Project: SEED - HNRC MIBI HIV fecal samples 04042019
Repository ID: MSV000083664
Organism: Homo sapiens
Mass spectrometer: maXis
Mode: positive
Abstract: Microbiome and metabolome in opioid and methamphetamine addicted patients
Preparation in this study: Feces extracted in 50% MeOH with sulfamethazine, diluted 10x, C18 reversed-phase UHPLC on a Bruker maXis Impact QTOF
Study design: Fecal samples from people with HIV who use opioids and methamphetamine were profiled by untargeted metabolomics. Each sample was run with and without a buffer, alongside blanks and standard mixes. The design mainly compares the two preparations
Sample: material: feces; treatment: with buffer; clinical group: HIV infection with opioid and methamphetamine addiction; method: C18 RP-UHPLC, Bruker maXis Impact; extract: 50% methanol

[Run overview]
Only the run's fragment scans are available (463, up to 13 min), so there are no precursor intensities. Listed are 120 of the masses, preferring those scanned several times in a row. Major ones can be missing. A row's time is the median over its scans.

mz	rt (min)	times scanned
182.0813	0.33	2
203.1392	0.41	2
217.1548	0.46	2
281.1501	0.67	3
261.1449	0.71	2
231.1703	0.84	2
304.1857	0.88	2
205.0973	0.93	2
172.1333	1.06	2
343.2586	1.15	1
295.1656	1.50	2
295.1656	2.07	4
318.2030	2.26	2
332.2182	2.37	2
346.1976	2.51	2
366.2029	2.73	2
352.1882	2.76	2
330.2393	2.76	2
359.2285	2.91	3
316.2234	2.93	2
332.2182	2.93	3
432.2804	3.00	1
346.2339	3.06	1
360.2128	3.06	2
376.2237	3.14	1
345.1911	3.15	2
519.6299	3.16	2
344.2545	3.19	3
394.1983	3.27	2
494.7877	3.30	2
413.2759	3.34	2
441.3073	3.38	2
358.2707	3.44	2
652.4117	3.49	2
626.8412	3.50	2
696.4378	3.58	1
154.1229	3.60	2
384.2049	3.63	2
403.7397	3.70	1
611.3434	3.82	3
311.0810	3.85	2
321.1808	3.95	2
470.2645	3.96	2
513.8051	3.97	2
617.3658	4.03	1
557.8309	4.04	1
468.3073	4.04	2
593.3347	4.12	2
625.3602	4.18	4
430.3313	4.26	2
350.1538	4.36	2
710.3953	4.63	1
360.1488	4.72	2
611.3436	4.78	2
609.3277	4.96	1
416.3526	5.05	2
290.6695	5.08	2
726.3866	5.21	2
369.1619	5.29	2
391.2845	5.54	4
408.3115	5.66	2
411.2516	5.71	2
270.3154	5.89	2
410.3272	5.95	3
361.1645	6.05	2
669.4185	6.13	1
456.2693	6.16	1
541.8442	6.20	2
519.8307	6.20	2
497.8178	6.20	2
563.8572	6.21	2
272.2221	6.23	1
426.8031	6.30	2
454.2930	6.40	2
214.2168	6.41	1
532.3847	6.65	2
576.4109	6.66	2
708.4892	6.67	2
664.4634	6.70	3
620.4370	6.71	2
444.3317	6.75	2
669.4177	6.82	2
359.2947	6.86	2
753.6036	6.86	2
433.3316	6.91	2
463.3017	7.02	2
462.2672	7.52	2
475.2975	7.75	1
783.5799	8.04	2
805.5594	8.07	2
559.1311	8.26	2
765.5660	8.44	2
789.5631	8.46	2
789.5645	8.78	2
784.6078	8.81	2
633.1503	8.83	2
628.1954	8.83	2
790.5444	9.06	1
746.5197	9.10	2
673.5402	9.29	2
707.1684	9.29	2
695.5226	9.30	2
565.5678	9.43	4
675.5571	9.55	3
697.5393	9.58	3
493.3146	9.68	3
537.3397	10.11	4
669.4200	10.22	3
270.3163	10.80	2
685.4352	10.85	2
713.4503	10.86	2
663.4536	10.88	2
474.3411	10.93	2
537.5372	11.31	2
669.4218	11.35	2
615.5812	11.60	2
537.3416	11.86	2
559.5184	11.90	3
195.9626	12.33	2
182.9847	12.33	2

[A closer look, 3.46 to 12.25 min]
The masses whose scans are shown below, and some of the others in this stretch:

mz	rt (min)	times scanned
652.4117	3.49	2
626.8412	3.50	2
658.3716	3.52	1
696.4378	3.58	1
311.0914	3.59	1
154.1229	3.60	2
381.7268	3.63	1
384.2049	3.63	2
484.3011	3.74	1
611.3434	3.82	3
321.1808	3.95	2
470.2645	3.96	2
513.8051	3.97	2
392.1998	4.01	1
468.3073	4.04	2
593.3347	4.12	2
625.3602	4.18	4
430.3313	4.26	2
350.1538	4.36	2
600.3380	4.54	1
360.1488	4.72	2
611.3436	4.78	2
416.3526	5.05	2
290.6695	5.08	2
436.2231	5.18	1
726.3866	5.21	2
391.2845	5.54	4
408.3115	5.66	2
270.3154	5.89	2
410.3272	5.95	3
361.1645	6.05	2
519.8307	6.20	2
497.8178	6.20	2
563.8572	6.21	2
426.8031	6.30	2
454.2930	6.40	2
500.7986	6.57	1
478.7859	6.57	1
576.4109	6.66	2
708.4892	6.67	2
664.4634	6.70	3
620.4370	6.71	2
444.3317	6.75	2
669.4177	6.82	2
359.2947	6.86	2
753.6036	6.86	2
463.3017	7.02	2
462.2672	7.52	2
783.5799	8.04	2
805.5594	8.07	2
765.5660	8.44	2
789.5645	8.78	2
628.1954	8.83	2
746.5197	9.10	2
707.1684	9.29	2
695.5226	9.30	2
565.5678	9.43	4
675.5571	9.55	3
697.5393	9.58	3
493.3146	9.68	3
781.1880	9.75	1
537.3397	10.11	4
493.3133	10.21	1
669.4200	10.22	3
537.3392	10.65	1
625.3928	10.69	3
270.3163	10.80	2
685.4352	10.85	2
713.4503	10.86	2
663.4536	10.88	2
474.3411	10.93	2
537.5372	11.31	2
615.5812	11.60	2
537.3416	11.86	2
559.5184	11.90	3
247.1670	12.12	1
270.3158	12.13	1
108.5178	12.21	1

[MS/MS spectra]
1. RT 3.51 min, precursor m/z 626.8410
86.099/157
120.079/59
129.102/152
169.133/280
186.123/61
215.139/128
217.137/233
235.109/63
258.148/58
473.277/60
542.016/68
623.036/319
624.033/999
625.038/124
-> Fragments with one fitting formula: 129.102 C6H13N2O+.

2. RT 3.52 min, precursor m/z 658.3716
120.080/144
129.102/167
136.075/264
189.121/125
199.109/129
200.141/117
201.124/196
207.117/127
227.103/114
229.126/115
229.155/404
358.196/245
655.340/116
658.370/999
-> Fragments with one fitting formula: 136.075 C8H10NO+, 129.102 C6H13N2O+. Often a marker: 136.075 (tyrosine immonium); isomers are possible.

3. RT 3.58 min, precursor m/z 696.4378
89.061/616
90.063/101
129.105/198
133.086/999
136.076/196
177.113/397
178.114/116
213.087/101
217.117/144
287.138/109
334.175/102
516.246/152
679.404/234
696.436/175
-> Likely HO-PEG15-OH, OCCOCCOCCOCCOCCOCCOCCOCCOCCOCCOCCOCCOCCOCCOCCO (C30H62O16, [M+NH4]+).

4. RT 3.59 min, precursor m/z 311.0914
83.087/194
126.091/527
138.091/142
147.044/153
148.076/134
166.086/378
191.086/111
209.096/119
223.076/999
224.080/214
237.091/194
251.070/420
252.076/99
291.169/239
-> Likely formula C18H14O5 ([M+H]+, ion C18H15O5+). (p = 0.88).
Annotated peaks: 147.044 C9H7O2+ | 191.086 C15H11+ | 209.096 C15H13O+ | 223.076 C15H11O2+ (loss of C3H4O3) | 237.091 C16H13O2+ (loss of C2H2O3) | 251.070 C16H11O3+ (loss of C2H4O2)

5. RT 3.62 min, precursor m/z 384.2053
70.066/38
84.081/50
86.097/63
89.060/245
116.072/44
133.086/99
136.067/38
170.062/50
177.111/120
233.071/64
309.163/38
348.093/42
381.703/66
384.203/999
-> Fragments with one fitting formula: 133.086 C6H13O3+, 89.060 C4H9O2+, 86.097 C5H12N+, 84.081 C5H10N+. Often a marker: 133.086 (polyethylene glycol unit), 89.060 (polyethylene glycol unit), 86.097 (leucine or isoleucine immonium); isomers are possible.

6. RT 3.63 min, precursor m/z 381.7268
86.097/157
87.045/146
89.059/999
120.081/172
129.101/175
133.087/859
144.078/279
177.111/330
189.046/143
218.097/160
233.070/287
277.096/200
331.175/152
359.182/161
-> Fragments with one fitting formula: 120.081 C8H10N+, 89.059 C4H9O2+. Often a marker: 120.081 (phenylalanine immonium), 89.059 (polyethylene glycol unit); isomers are possible.

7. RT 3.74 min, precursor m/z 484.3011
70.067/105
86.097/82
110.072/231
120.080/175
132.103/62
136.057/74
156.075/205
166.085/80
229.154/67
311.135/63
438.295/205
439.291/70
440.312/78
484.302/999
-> Precursor loses CO2 to 440.312, CH2O2 to 438.295. Fragments with one fitting formula: 86.097 C5H12N+. Often a marker: 86.097 (leucine or isoleucine immonium); isomers are possible.

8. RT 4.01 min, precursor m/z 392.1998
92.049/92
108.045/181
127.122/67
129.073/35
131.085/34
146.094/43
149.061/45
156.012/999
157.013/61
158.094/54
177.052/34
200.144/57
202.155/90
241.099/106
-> [M+H]+ of C20H29N3O3S; a weak lead is CC(C)CN(CC(O)C(N)Cc1ccccc1)S(=O)(=O)c1ccc(N)cc1 or something close to it. (p = 0.53). Class: Benzene and substituted derivatives.
Annotated peaks: 108.045 C6H6NO+ | 149.061 C9H9O2+ | 156.012 C6H6NO2S+ | 200.144 C14H18N+ | 202.155 C9H20N3O2+
Structure candidates for C20H29N3O3S [M+H]+, most likely first: CC(C)CN(CC(O)C(N)Cc1ccccc1)S(=O)(=O)c1ccc(N)cc1 0.42 | other 0.58

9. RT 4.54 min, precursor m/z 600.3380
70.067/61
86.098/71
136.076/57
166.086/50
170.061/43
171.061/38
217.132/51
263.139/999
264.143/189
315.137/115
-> Best ion formula, uncertain: C31H46N5O7+. (p = 0.77).
Annotated peaks: 86.098 C5H12N+ | 136.076 C8H10NO+ | 170.061 C11H8NO+ | 263.139 C14H19N2O3+ | 315.137 C20H17N3O+•

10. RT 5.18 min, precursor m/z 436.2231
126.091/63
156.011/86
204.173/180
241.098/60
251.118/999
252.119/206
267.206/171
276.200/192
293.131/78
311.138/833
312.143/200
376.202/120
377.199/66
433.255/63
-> Best ion formula, uncertain: C25H30N3O4+.

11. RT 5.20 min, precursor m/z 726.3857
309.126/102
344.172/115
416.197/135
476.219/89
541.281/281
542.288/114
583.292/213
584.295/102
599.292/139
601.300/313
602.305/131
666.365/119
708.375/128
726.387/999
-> Precursor loses H2O to 708.375, C2H4O2 to 666.365.

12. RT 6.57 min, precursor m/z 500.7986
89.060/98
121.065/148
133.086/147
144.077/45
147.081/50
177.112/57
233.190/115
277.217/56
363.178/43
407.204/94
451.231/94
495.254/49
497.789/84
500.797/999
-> Fragments with one fitting formula: 144.077 C5H10N3O2+, 133.086 C6H13O3+, 121.065 C8H9O+, 89.060 C4H9O2+. Often a marker: 133.086 (polyethylene glycol unit), 89.060 (polyethylene glycol unit); isomers are possible.

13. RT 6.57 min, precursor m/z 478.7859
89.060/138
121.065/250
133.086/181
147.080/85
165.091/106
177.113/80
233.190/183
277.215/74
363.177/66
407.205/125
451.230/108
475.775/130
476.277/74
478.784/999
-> Fragments with one fitting formula: 165.091 C10H13O2+, 133.086 C6H13O3+, 121.065 C8H9O+, 89.060 C4H9O2+. Often a marker: 133.086 (polyethylene glycol unit), 89.060 (polyethylene glycol unit); isomers are possible.

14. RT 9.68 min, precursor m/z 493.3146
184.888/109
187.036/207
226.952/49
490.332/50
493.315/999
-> Best ion formula, uncertain: C26H46NaO7+. Another ion of the same compound would help confirm this.

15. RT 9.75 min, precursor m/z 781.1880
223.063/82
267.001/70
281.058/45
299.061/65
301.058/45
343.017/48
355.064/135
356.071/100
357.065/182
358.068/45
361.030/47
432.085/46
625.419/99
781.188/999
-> Likely siloxane background ion. (p = 0.95)

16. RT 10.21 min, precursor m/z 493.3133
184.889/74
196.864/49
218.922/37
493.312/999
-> Best ion formula, uncertain: C26H46NaO7+. Another ion of the same compound would help confirm this.

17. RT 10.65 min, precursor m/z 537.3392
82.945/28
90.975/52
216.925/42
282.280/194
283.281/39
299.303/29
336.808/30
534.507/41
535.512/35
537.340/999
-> Best ion formula, uncertain: C28H50NaO8+. Another ion of the same compound would help confirm this.

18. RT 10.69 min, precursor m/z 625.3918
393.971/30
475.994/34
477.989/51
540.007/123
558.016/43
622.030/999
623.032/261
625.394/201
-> Composition C32H58NaO10+; not identified further. Another ion of the same compound would help confirm this. Much of the strong signal is not assigned to this ion.

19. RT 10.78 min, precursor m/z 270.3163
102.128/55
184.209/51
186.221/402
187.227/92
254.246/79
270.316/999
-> Composition C18H40N+; not identified further. (p = 0.91). Class: Organonitrogen compounds. A better scan would help confirm this.
Annotated peaks: 102.128 C6H16N+ | 186.221 C12H28N+ (loss of C6H12) | 270.316 precursor

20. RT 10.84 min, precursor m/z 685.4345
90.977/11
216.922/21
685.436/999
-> Composition C42H63NaO4P+; not identified further. Another ion of the same compound would help confirm this.

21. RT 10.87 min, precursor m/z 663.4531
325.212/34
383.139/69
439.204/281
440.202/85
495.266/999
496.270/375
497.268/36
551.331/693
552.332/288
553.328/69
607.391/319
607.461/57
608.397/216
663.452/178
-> [M+H]+ of Tris(2,4-di-tert-butylphenyl)phosphate (C42H63O4P); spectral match. CC(C)(C)c1ccc(OP(=O)(Oc2ccc(C(C)(C)C)cc2C(C)(C)C)Oc2ccc(C(C)(C)C)cc2C(C)(C)C)c(C(C)(C)C)c1. Belongs to Organic acids and derivatives > Organic phosphoric acids and derivatives.
Annotated peaks: 439.204 C26H32O4P+ | 495.266 C30H40O4P+ | 607.391 C38H56O4P+ (loss of C4H8) | 663.452 precursor

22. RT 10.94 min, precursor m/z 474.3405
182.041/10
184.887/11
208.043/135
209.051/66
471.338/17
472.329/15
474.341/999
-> Candidate ion formulas, none certain: C29H48NO2S+ 0.53. The first would be C29H47NO2S as [M+H]+.

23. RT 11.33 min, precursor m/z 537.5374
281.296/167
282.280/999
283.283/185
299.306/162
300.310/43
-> [M+H]+ of C34H68N2O2; a weak lead is N-[2-(hexadecanoylamino)ethyl]hexadecanamide, CCCCCCCCCCCCCCCC(=O)NCCNC(=O)CCCCCCCCCCCCCCC or something close to it. (p = 0.68). Class: Fatty Acyls.
Annotated peaks: 281.296 C18H37N2+ | 282.280 C18H36NO+ | 299.306 C18H39N2O+

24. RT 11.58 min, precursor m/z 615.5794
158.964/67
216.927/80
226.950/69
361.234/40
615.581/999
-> Likely inorganic or metal-containing ion. (p = 0.65)

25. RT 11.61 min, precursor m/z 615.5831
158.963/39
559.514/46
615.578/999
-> Likely inorganic or metal-containing ion. A better scan would help confirm this. (p = 0.78)

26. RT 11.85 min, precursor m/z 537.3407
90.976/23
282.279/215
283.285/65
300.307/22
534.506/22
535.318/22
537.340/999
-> Best ion formula, uncertain: C28H50NaO8+. Another ion of the same compound would help confirm this.

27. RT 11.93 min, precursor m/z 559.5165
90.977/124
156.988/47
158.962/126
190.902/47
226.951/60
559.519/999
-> Likely inorganic or metal-containing ion. (p = 0.65)

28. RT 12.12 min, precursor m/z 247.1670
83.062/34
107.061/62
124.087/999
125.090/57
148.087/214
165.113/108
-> Best ion formula, uncertain: C12H19N6+. (p = 0.74).
Annotated peaks: 107.061 C6H7N2+ | 124.087 C6H10N3+ | 148.087 C8H10N3+ (loss of C4H9N3) | 165.113 C8H13N4+ (loss of C4H6N2)

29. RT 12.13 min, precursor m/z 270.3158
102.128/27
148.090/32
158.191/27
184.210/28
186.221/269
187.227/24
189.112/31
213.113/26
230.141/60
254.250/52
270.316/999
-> Composition C18H40N+; not identified further. A better scan would help confirm this.

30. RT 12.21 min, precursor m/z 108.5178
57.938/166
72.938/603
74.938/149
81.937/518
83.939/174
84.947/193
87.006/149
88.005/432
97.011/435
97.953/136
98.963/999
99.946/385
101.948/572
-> Likely inorganic or metal-containing ion. (p = 0.80)

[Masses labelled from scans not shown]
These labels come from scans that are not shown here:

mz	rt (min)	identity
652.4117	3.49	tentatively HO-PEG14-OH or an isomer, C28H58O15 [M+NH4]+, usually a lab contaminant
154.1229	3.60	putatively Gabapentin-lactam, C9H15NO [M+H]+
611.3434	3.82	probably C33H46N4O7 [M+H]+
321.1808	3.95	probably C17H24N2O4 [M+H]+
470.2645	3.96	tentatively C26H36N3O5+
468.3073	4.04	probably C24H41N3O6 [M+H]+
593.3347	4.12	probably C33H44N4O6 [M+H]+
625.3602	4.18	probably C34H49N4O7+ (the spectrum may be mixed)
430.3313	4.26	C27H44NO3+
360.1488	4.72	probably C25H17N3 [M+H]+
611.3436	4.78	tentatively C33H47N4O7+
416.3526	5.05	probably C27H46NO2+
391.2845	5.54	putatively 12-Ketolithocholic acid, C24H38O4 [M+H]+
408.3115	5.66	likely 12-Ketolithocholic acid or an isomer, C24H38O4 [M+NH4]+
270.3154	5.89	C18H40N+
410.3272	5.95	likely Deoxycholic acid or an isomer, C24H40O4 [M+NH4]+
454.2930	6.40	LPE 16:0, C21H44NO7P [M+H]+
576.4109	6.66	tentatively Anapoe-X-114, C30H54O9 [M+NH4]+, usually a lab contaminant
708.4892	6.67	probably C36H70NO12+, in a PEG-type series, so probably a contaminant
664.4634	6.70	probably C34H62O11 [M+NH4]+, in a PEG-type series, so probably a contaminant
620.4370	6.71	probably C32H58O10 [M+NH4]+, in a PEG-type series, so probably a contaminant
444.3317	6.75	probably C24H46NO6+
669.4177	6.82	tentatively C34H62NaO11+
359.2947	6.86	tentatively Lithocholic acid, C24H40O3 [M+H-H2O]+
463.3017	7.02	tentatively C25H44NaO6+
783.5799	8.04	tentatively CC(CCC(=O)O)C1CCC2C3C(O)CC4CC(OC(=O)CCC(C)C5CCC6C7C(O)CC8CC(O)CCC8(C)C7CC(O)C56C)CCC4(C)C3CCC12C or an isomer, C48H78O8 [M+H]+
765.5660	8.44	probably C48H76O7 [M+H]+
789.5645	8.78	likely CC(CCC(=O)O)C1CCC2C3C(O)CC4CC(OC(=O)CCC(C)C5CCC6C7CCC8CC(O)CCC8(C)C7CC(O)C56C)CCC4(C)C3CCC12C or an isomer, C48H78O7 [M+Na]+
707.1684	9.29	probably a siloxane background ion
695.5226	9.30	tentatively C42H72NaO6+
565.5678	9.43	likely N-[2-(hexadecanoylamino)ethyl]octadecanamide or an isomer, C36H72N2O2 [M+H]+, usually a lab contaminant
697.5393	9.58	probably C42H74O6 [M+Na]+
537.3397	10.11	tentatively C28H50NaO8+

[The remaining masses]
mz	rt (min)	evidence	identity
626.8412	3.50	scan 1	unknown
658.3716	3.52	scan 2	unknown
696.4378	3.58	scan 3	likely HO-PEG15-OH, C30H62O16 [M+NH4]+, usually a lab contaminant
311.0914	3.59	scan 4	probably C18H14O5 [M+H]+
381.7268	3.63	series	probably an ethoxylated polymer, in a series with steps of C2H4O
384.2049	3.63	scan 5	unknown
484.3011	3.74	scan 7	unknown
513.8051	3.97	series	probably an ethoxylated polymer, in a series with steps of C2H4O
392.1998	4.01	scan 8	tentatively CC(C)CN(CC(O)C(N)Cc1ccccc1)S(=O)(=O)c1ccc(N)cc1 or an isomer, C20H29N3O3S [M+H]+
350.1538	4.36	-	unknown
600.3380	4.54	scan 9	tentatively C31H46N5O7+
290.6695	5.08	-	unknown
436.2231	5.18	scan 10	tentatively C25H30N3O4+
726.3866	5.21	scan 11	unknown
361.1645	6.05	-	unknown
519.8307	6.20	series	probably an ethoxylated polymer, in a series with steps of C2H4O
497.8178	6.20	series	probably an ethoxylated polymer, in a series with steps of C2H4O
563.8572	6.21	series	probably an ethoxylated polymer, in a series with steps of C2H4O
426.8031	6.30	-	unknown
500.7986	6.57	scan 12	unknown
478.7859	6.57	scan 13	unknown
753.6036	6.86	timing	probably [2M+H]+ of the molecule that gives 359.2947 (tentatively Lithocholic acid)
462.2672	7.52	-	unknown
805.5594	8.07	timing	probably [M+Na]+ of the molecule that gives 783.5799 (C48H78O8)
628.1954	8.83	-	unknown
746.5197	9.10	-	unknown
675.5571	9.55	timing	probably [M+H]+ of the molecule that gives 697.5393 (C42H74O6)
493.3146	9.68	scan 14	tentatively C26H46NaO7+
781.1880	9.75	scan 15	probably a siloxane background ion
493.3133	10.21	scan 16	tentatively C26H46NaO7+
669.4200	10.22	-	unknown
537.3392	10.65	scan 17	tentatively C28H50NaO8+
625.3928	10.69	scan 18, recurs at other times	probably C32H58NaO10+ (the spectrum may be mixed) (perhaps background, or a peak's tail)
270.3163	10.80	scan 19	probably C18H40N+
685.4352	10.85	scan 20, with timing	probably [M+Na]+ of the molecule that gives 663.4536 (putatively Tris(2,4-di-tert-butylphenyl)phosphate), usually a lab contaminant
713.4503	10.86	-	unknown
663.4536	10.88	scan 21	putatively Tris(2,4-di-tert-butylphenyl)phosphate, C42H63O4P [M+H]+, usually a lab contaminant
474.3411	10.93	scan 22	unknown
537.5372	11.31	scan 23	tentatively N-[2-(hexadecanoylamino)ethyl]hexadecanamide or an isomer, C34H68N2O2 [M+H]+, usually a lab contaminant
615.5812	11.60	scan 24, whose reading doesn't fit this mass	unknown
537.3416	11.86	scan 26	tentatively C28H50NaO8+
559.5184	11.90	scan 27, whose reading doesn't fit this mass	unknown
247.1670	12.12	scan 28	tentatively C12H19N6+
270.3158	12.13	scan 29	probably C18H40N+
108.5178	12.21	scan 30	probably an inorganic or metal-containing ion

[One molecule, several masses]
- At 6.86 min, 2 masses probably come from one molecule, tentatively Lithocholic acid (C24H40O3): 359.2947 [M+H-H2O]+ and 753.6036 [2M+H]+.
- At 8.04 min, 2 masses probably come from one molecule, tentatively CC(CCC(=O)O)C1CCC2C3C(O)CC4CC(OC(=O)CCC(C)C5CCC6C7C(O)CC8CC(O)CCC8(C)C7CC(O)C56C)CCC4(C)C3CCC12C or an isomer (C48H78O8): 783.5799 [M+H]+ and 805.5594 [M+Na]+.
- At 9.58 min, 2 masses probably come from one molecule, C42H74O6: 697.5393 [M+Na]+ and 675.5571 [M+H]+.
- At 10.88 min, 2 masses probably come from one molecule, putatively Tris(2,4-di-tert-butylphenyl)phosphate (C42H63O4P), usually a lab contaminant: 663.4536 [M+H]+ and 685.4352 [M+Na]+.